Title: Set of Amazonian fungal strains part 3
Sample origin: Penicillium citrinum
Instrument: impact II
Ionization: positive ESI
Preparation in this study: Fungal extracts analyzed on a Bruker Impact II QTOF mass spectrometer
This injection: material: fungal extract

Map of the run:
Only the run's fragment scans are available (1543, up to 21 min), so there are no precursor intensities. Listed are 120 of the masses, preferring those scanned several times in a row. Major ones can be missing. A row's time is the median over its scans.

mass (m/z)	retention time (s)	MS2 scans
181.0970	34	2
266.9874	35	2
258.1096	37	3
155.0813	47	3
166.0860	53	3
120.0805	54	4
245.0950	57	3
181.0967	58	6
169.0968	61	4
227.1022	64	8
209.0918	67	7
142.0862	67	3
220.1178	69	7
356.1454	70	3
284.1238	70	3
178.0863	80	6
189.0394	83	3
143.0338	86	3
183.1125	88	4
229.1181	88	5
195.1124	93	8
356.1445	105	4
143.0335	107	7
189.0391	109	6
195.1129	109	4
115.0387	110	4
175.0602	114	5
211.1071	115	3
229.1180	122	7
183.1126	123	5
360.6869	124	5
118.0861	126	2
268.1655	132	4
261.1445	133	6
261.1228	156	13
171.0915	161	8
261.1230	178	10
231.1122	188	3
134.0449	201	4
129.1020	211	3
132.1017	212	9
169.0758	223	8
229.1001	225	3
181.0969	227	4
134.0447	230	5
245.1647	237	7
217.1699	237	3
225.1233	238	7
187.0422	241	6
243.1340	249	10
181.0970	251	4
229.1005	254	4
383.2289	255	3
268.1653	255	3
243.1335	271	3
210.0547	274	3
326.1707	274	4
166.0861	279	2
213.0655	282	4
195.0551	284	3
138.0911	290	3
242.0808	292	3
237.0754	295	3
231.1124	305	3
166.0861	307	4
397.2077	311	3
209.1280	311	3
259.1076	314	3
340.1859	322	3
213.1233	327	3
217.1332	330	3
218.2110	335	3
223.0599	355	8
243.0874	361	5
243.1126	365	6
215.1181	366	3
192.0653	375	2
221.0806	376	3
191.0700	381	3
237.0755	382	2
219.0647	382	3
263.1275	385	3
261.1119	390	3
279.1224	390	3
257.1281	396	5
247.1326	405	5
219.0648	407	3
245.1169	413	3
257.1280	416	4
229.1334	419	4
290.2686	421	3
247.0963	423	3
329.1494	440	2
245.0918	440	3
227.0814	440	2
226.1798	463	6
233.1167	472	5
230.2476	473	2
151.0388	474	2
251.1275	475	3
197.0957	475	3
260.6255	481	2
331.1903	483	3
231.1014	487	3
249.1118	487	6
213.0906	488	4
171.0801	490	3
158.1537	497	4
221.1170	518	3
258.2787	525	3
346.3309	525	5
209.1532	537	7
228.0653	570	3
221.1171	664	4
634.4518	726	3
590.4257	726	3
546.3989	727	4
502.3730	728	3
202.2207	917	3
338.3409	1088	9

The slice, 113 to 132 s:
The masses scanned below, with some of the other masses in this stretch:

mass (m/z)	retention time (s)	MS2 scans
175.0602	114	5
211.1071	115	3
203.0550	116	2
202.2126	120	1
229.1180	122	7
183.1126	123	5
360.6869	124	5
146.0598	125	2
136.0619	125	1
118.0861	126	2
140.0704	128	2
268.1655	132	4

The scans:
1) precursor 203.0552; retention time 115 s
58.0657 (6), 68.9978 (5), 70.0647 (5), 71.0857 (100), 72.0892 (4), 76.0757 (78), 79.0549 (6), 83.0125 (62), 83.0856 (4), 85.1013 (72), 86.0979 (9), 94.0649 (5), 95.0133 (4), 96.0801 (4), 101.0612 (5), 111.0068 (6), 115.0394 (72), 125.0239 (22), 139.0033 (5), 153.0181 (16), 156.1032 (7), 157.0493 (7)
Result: Best ion formula, uncertain: C8H11O6+. Confidence 0.70.
Peaks:
  68.9978: C3HO2+
  71.0857: C5H11+
  79.0549: C6H7+
  83.0125: C4H3O2+
  111.0068: C5H3O3+ (C3H8O3 lost)
  115.0394: C5H7O3+ (C3H4O3 lost)
  125.0239: C6H5O3+ (C2H6O3 lost)
  153.0181: C7H5O4+
  157.0493: C7H9O4+ (CH2O2 lost)

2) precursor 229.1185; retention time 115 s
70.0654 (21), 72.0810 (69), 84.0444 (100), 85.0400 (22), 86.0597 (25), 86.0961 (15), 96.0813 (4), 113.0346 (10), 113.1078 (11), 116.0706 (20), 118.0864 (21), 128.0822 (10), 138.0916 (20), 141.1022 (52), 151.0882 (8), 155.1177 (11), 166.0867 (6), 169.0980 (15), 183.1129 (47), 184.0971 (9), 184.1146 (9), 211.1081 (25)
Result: Composition C10H17N2O4+; not identified further. Confidence 1.00. Class: Carboxylic acids and derivatives.
Structure candidates for C10H16N2O4 [M+H]+, most likely first:
  0.29 Pyroglutamylvaline, CC(C)C(NC(=O)C1CCC(=O)N1)C(=O)O
  0.07 3-(3,6-dioxo-5-propan-2-ylpiperazin-2-yl)propanoic acid, CC(C)C1NC(=O)C(CCC(=O)O)NC1=O
  0.64 none of these
Peaks:
  70.0654: C4H8N+
  72.0810: C4H10N+
  84.0444: C4H6NO+
  85.0400: C3H5N2O+
  86.0597: C4H8NO+
  86.0961: C5H12N+
  96.0813: C6H10N+
  113.0346: C4H5N2O2+
  113.1078: C6H13N2+
  116.0706: C5H10NO2+
  118.0864: C5H12NO2+
  138.0916: C8H12NO+ (C2H5NO3 lost)
  141.1022: C7H13N2O+ (C3H4O3 lost)
  155.1177: C8H15N2O+ (C2H2O3 lost)
  166.0867: C9H12NO2+ (CH5NO2 lost)
  169.0980: C8H13N2O2+ (C2H4O2 lost)
  183.1129: C9H15N2O2+ (CH2O2 lost)
  184.0971: C9H14NO3+ (CH3NO lost)
  211.1081: C10H15N2O3+ (H2O lost)

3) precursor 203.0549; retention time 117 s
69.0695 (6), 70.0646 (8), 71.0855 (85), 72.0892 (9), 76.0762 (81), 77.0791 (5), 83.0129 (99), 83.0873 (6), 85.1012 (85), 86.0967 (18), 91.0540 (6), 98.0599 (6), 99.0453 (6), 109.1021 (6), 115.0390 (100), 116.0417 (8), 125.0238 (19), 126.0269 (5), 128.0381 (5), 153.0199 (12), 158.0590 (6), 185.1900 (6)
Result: Low-mass fragments fit 125.0238 C6H5O3+, 115.0390 C5H7O3+, 83.0129 C4H3O2+, 69.0695 C5H9+.

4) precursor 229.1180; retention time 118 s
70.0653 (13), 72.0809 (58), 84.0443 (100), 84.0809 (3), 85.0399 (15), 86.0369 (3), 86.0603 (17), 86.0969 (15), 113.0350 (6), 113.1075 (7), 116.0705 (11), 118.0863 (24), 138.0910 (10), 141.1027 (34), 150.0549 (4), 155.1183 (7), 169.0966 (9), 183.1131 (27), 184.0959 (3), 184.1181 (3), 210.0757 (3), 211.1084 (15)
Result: Composition C10H17N2O4+; not identified further. Confidence 1.00. Class: Carboxylic acids and derivatives.
Structure candidates for C10H16N2O4 [M+H]+, most likely first:
  0.29 Pyroglutamylvaline, CC(C)C(NC(=O)C1CCC(=O)N1)C(=O)O
  0.07 3-(3,6-dioxo-5-propan-2-ylpiperazin-2-yl)propanoic acid, CC(C)C1NC(=O)C(CCC(=O)O)NC1=O
  0.64 none of these
Peaks:
  70.0653: C4H8N+
  72.0809: C4H10N+
  84.0443: C4H6NO+
  85.0399: C3H5N2O+
  86.0603: C4H8NO+
  86.0969: C5H12N+
  113.0350: C4H5N2O2+
  113.1075: C6H13N2+
  116.0705: C5H10NO2+
  118.0863: C5H12NO2+
  138.0910: C8H12NO+ (C2H5NO3 lost)
  141.1027: C7H13N2O+ (C3H4O3 lost)
  155.1183: C8H15N2O+ (C2H2O3 lost)
  169.0966: C8H13N2O2+ (C2H4O2 lost)
  183.1131: C9H15N2O2+ (CH2O2 lost)
  211.1084: C10H15N2O3+ (H2O lost)

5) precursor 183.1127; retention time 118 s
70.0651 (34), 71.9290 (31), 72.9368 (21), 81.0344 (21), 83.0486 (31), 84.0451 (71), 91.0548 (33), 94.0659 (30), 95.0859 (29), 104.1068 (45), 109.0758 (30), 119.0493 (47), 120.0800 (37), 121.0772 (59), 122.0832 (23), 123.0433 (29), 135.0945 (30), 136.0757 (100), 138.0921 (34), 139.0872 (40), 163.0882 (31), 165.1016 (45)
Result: Best ion formula, uncertain: C9H15N2O2+. Possibly formed in the source. Confidence 0.85.
Peaks:
  70.0651: C4H8N+
  81.0344: C5H5O+
  83.0486: C5H7O+
  84.0451: C4H6NO+ (C5H9NO lost)
  91.0548: C7H7+ (C2H8N2O2 lost)
  94.0659: C6H8N+ (C3H7NO2 lost)
  95.0859: C7H11+ (C2H4N2O2 lost)
  109.0758: C6H9N2+ (C3H6O2 lost)
  119.0493: C8H7O+
  120.0800: C8H10N+ (CH5NO2 lost)
  123.0433: C7H7O2+ (C2H8N2 lost)
  136.0757: C8H10NO+ (CH5NO lost)
  138.0921: C8H12NO+ (CH3NO lost)
  139.0872: C7H11N2O+ (C2H4O lost)
  165.1016: C9H13N2O+ (H2O lost)

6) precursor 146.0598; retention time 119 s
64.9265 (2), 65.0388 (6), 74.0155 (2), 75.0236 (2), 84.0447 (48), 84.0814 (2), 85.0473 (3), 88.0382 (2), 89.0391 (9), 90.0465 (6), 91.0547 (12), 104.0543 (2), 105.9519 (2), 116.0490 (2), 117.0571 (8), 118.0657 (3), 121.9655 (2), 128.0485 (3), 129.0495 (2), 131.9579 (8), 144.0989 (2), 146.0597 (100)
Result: Composition C9H8NO+; not identified further.

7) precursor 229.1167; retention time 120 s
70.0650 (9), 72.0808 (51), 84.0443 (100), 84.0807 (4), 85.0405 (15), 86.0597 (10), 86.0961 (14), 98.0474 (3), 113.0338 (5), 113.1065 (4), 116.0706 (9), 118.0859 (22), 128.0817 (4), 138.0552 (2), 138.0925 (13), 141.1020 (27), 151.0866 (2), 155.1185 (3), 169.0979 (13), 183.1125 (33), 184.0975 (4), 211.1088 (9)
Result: Composition C10H17N2O4+; not identified further. Confidence 1.00. Class: Carboxylic acids and derivatives.
Structure candidates for C10H16N2O4 [M+H]+, most likely first:
  0.29 Pyroglutamylvaline, CC(C)C(NC(=O)C1CCC(=O)N1)C(=O)O
  0.07 3-(3,6-dioxo-5-propan-2-ylpiperazin-2-yl)propanoic acid, CC(C)C1NC(=O)C(CCC(=O)O)NC1=O
  0.64 none of these
Peaks:
  70.0650: C4H8N+
  72.0808: C4H10N+
  84.0443: C4H6NO+
  85.0405: C3H5N2O+
  86.0597: C4H8NO+
  86.0961: C5H12N+
  113.0338: C4H5N2O2+
  116.0706: C5H10NO2+
  118.0859: C5H12NO2+
  138.0925: C8H12NO+ (C2H5NO3 lost)
  141.1020: C7H13N2O+ (C3H4O3 lost)
  169.0979: C8H13N2O2+ (C2H4O2 lost)
  183.1125: C9H15N2O2+ (CH2O2 lost)
  211.1088: C10H15N2O3+ (H2O lost)

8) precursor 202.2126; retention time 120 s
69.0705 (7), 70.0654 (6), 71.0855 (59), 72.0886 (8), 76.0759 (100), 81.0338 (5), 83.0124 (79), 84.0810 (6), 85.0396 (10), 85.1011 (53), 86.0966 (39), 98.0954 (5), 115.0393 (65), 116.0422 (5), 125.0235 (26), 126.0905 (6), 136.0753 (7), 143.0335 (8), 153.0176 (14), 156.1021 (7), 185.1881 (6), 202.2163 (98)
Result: Unknown.

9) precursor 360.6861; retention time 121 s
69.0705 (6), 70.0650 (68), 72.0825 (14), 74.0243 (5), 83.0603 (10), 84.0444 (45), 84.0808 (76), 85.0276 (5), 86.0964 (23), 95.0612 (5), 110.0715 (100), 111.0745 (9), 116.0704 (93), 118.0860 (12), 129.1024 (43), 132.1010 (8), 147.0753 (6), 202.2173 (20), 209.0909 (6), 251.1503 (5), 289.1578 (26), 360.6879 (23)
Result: Low-mass fragments fit 118.0860 C5H12NO2+, 116.0704 C5H10NO2+, 95.0612 C5H7N2+, 86.0964 C5H12N+, 84.0808 C5H10N+, 84.0444 C4H6NO+, 83.0603 C4H7N2+, 74.0243 C2H4NO2+, 70.0650 C4H8N+, 69.0705 C5H9+. Often a marker: 86.0964 (leucine or isoleucine immonium), 84.0808 (lysine or pipecolate immonium), 84.0444 (glutamate or glutamine fragment); isomers are possible.

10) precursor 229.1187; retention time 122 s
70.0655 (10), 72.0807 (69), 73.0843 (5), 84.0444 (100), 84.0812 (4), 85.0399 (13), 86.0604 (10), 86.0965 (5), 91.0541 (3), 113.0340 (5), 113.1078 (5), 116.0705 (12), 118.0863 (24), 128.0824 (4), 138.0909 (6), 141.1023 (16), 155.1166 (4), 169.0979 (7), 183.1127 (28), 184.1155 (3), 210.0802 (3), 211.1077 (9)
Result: Composition C10H17N2O4+; not identified further. Confidence 1.00. Class: Carboxylic acids and derivatives.
Structure candidates for C10H16N2O4 [M+H]+, most likely first:
  0.29 Pyroglutamylvaline, CC(C)C(NC(=O)C1CCC(=O)N1)C(=O)O
  0.07 3-(3,6-dioxo-5-propan-2-ylpiperazin-2-yl)propanoic acid, CC(C)C1NC(=O)C(CCC(=O)O)NC1=O
  0.64 none of these
Peaks:
  70.0655: C4H8N+
  72.0807: C4H10N+
  84.0444: C4H6NO+
  85.0399: C3H5N2O+
  86.0604: C4H8NO+
  86.0965: C5H12N+
  113.0340: C4H5N2O2+
  113.1078: C6H13N2+
  116.0705: C5H10NO2+
  118.0863: C5H12NO2+
  138.0909: C8H12NO+ (C2H5NO3 lost)
  141.1023: C7H13N2O+ (C3H4O3 lost)
  169.0979: C8H13N2O2+ (C2H4O2 lost)
  183.1127: C9H15N2O2+ (CH2O2 lost)
  211.1077: C10H15N2O3+ (H2O lost)

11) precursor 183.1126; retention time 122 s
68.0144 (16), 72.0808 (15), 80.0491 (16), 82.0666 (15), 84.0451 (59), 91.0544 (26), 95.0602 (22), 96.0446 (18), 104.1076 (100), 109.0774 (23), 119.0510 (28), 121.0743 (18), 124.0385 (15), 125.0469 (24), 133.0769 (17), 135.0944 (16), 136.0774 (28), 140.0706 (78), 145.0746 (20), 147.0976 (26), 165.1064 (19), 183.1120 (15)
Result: Composition C9H15N2O2+; not identified further. Possibly formed in the source.

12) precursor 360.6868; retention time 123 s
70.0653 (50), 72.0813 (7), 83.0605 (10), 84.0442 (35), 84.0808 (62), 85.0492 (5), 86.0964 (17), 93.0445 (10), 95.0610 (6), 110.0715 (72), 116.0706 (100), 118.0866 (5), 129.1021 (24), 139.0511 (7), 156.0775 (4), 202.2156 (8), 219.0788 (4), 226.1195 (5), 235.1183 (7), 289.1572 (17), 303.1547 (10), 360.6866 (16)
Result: Low-mass fragments fit 116.0706 C5H10NO2+, 95.0610 C5H7N2+, 93.0445 C5H5N2+, 86.0964 C5H12N+, 84.0808 C5H10N+, 84.0442 C4H6NO+, 83.0605 C4H7N2+, 72.0813 C4H10N+, 70.0653 C4H8N+. Often a marker: 86.0964 (leucine or isoleucine immonium), 84.0808 (lysine or pipecolate immonium), 84.0442 (glutamate or glutamine fragment); isomers are possible.

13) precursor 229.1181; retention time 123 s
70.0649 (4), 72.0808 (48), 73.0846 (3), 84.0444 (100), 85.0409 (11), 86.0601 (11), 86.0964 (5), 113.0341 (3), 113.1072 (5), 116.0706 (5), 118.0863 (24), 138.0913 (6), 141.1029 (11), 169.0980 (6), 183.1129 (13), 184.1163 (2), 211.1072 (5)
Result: Composition C10H17N2O4+; not identified further. Confidence 1.00. Class: Carboxylic acids and derivatives.
Structure candidates for C10H16N2O4 [M+H]+, most likely first:
  0.29 Pyroglutamylvaline, CC(C)C(NC(=O)C1CCC(=O)N1)C(=O)O
  0.07 3-(3,6-dioxo-5-propan-2-ylpiperazin-2-yl)propanoic acid, CC(C)C1NC(=O)C(CCC(=O)O)NC1=O
  0.64 none of these
Peaks:
  72.0808: C4H10N+
  84.0444: C4H6NO+
  86.0601: C4H8NO+
  86.0964: C5H12N+
  113.1072: C6H13N2+
  116.0706: C5H10NO2+
  118.0863: C5H12NO2+
  138.0913: C8H12NO+ (C2H5NO3 lost)
  141.1029: C7H13N2O+ (C3H4O3 lost)
  169.0980: C8H13N2O2+ (C2H4O2 lost)
  183.1129: C9H15N2O2+ (CH2O2 lost)
  211.1072: C10H15N2O3+ (H2O lost)

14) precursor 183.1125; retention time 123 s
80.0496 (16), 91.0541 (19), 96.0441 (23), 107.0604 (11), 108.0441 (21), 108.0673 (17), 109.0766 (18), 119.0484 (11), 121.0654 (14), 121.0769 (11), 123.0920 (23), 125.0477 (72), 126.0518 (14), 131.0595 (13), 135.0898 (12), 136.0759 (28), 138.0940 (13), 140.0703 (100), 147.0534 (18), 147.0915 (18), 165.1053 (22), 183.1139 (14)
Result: Composition C9H15N2O2+; not identified further. Possibly formed in the source. Confidence 0.97.
Peaks:
  80.0496: C5H6N+
  91.0541: C7H7+ (C2H8N2O2 lost)
  96.0441: C5H6NO+ (C4H9NO lost)
  107.0604: C6H7N2+ (C3H8O2 lost)
  108.0441: C6H6NO+ (C3H9NO lost)
  108.0673: C6H8N2+•
  109.0766: C6H9N2+ (C3H6O2 lost)
  119.0484: C8H7O+
  121.0654: C8H9O+ (CH6N2O lost)
  121.0769: C7H9N2+ (C2H6O2 lost)
  123.0920: C7H11N2+ (C2H4O2 lost)
  125.0477: C6H7NO2+•
  131.0595: C8H7N2+
  136.0759: C8H10NO+ (CH5NO lost)
  140.0703: C7H10NO2+ (C2H5N lost)
  147.0915: C9H11N2+ (2 H2O lost)
  183.1139: precursor

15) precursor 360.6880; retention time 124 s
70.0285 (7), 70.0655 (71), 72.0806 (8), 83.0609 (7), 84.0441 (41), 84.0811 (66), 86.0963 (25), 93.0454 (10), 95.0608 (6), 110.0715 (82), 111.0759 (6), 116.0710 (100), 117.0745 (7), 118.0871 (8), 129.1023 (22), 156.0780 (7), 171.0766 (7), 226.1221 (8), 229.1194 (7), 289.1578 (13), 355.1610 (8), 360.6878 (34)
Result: Low-mass fragments fit 118.0871 C5H12NO2+, 116.0710 C5H10NO2+, 95.0608 C5H7N2+, 86.0963 C5H12N+, 84.0811 C5H10N+, 84.0441 C4H6NO+, 83.0609 C4H7N2+, 72.0806 C4H10N+, 70.0655 C4H8N+, 70.0285 C3H4NO+. Often a marker: 86.0963 (leucine or isoleucine immonium), 84.0811 (lysine or pipecolate immonium), 84.0441 (glutamate or glutamine fragment); isomers are possible.

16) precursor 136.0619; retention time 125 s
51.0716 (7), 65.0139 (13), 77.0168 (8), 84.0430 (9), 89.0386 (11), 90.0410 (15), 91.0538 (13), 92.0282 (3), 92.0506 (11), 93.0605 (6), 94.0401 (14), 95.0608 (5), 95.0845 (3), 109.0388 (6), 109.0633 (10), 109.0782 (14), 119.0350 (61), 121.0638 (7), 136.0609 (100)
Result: Composition C5H6N5+; not identified further. Confidence 0.99.
Peaks:
  65.0139: C3HN2+ (C2H5N3 lost)
  94.0401: C4H4N3+ (CH2N2 lost)
  119.0350: C5H3N4+ (NH3 lost)
  136.0609: precursor

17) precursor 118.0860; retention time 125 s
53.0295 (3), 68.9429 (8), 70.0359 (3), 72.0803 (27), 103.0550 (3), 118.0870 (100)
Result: Composition C5H12NO2+; not identified further. Possibly formed in the source. Confidence 1.00.
Peaks:
  72.0803: C4H10N+ (CH2O2 lost)
  118.0870: precursor

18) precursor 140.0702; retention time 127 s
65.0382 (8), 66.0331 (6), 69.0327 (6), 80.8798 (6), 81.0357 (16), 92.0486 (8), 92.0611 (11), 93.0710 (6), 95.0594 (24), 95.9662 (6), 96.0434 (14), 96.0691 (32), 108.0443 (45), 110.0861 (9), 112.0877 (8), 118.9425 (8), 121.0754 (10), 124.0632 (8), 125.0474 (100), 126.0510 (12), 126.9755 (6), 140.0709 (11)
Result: C7H10NO2+; most likely C7H9NO2 as [M+H]+. No structure assigned. Confidence 0.94.
Peaks:
  65.0382: C5H5+ (C2H5NO2 lost)
  66.0331: C4H4N+ (C3H6O2 lost)
  69.0327: C4H5O+ (C3H5NO lost)
  92.0486: C6H6N+ (CH4O2 lost)
  108.0443: C6H6NO+ (CH4O lost)
  125.0474: C6H7NO2+•
  140.0709: precursor

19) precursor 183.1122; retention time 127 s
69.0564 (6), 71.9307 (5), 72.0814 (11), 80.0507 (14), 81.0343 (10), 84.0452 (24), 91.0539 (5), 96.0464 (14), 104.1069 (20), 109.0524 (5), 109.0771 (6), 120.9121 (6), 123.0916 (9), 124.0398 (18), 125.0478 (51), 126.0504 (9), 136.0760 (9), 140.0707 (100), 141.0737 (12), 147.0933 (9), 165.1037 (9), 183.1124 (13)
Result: Composition C9H15N2O2+; not identified further. Possibly formed in the source. Confidence 0.98.
Peaks:
  72.0814: C4H10N+
  81.0343: C5H5O+
  84.0452: C4H6NO+ (C5H9NO lost)
  91.0539: C7H7+ (C2H8N2O2 lost)
  109.0771: C6H9N2+ (C3H6O2 lost)
  123.0916: C7H11N2+ (C2H4O2 lost)
  124.0398: C6H6NO2+ (C3H9N lost)
  125.0478: C6H7NO2+•
  136.0760: C8H10NO+ (CH5NO lost)
  140.0707: C7H10NO2+ (C2H5N lost)
  183.1124: precursor

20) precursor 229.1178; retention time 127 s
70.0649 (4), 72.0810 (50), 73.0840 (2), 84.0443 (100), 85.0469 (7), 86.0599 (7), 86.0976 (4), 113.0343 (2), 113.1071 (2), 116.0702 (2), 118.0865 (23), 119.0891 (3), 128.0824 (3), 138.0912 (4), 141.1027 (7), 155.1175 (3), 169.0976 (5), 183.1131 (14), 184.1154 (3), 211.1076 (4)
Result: Composition C10H17N2O4+; not identified further. Confidence 1.00. Class: Carboxylic acids and derivatives.
Structure candidates for C10H16N2O4 [M+H]+, most likely first:
  0.29 Pyroglutamylvaline, CC(C)C(NC(=O)C1CCC(=O)N1)C(=O)O
  0.07 3-(3,6-dioxo-5-propan-2-ylpiperazin-2-yl)propanoic acid, CC(C)C1NC(=O)C(CCC(=O)O)NC1=O
  0.64 none of these
Peaks:
  70.0649: C4H8N+
  72.0810: C4H10N+
  84.0443: C4H6NO+
  86.0599: C4H8NO+
  118.0865: C5H12NO2+
  141.1027: C7H13N2O+ (C3H4O3 lost)
  169.0976: C8H13N2O2+ (C2H4O2 lost)
  183.1131: C9H15N2O2+ (CH2O2 lost)

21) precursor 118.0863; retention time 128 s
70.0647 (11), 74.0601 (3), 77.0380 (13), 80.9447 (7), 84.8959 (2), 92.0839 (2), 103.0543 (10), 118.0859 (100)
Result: Best ion formula, uncertain: C5H12NO2+. Possibly formed in the source.

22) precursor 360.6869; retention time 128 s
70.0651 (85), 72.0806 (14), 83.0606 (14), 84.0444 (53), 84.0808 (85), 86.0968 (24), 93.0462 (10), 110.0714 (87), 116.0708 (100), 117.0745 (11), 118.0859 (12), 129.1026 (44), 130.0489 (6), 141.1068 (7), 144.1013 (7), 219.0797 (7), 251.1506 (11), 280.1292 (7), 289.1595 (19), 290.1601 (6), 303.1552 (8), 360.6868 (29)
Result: Low-mass fragments fit 129.1026 C6H13N2O+, 118.0859 C5H12NO2+, 116.0708 C5H10NO2+, 86.0968 C5H12N+, 84.0808 C5H10N+, 84.0444 C4H6NO+, 83.0606 C4H7N2+, 72.0806 C4H10N+, 70.0651 C4H8N+. Often a marker: 86.0968 (leucine or isoleucine immonium), 84.0808 (lysine or pipecolate immonium), 84.0444 (glutamate or glutamine fragment); isomers are possible.

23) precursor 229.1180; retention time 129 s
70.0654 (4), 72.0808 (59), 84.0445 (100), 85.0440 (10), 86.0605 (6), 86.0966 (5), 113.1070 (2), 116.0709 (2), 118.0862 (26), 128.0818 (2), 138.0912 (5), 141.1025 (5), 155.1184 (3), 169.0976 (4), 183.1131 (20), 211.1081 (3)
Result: Composition C10H17N2O4+; not identified further. Confidence 1.00. Class: Carboxylic acids and derivatives.
Structure candidates for C10H16N2O4 [M+H]+, most likely first:
  0.29 Pyroglutamylvaline, CC(C)C(NC(=O)C1CCC(=O)N1)C(=O)O
  0.07 3-(3,6-dioxo-5-propan-2-ylpiperazin-2-yl)propanoic acid, CC(C)C1NC(=O)C(CCC(=O)O)NC1=O
  0.64 none of these
Peaks:
  70.0654: C4H8N+
  72.0808: C4H10N+
  84.0445: C4H6NO+
  86.0605: C4H8NO+
  86.0966: C5H12N+
  118.0862: C5H12NO2+
  138.0912: C8H12NO+ (C2H5NO3 lost)
  141.1025: C7H13N2O+ (C3H4O3 lost)
  183.1131: C9H15N2O2+ (CH2O2 lost)

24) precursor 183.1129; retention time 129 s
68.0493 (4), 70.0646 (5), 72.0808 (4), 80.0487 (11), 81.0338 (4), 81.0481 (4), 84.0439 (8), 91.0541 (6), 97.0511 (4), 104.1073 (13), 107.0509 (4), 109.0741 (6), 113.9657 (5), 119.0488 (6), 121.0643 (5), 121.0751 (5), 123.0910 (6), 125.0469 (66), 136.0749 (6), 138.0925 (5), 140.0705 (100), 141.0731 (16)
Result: C9H15N2O2+; most likely C9H14N2O2 as [M+H]+. No structure assigned. Confidence 0.82.
Peaks:
  70.0646: C4H8N+
  80.0487: C5H6N+
  84.0439: C4H6NO+ (C5H9NO lost)
  91.0541: C7H7+ (C2H8N2O2 lost)
  119.0488: C8H7O+
  121.0643: C8H9O+ (CH6N2O lost)
  121.0751: C7H9N2+ (C2H6O2 lost)
  123.0910: C7H11N2+ (C2H4O2 lost)
  125.0469: C6H7NO2+•
  136.0749: C8H10NO+ (CH5NO lost)
  140.0705: C7H10NO2+ (C2H5N lost)

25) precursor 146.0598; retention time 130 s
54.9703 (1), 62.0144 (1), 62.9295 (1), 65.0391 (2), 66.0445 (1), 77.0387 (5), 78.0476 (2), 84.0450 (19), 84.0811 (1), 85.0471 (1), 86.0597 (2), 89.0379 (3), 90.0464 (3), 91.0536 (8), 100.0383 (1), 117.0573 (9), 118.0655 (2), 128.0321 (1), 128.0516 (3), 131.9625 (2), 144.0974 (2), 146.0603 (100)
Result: Composition C9H8NO+; not identified further. Confidence 1.00.
Peaks:
  65.0391: C5H5+ (C4H3NO lost)
  77.0387: C6H5+ (C3H3NO lost)
  89.0379: C7H5+ (C2H3NO lost)
  90.0464: C7H6+•
  91.0536: C7H7+ (C2HNO lost)
  117.0573: C8H7N+•
  118.0655: C8H8N+ (CO lost)
  146.0603: precursor

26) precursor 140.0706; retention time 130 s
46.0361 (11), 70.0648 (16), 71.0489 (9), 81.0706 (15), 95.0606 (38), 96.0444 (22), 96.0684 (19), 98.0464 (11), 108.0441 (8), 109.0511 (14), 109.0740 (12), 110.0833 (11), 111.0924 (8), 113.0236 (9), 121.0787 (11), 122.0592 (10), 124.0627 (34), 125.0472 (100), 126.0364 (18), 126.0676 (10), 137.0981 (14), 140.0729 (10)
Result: C7H10NO2+; most likely C7H9NO2 as [M+H]+. No structure assigned.

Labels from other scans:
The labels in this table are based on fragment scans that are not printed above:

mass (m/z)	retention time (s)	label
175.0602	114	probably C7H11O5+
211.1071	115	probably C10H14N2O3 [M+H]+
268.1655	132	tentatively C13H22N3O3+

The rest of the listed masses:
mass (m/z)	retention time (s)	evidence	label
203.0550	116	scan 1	tentatively C8H11O6+
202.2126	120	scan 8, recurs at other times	unassigned (perhaps background, or a peak's tail)
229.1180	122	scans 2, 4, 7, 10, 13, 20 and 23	C10H17N2O4+
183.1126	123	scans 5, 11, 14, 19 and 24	probably C9H14N2O2 [M+H]+
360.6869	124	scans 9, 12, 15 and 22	unassigned
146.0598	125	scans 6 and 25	probably C9H8NO+
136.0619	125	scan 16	C5H6N5+
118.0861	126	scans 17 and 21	C5H12NO2+
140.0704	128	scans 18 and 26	probably C7H9NO2 [M+H]+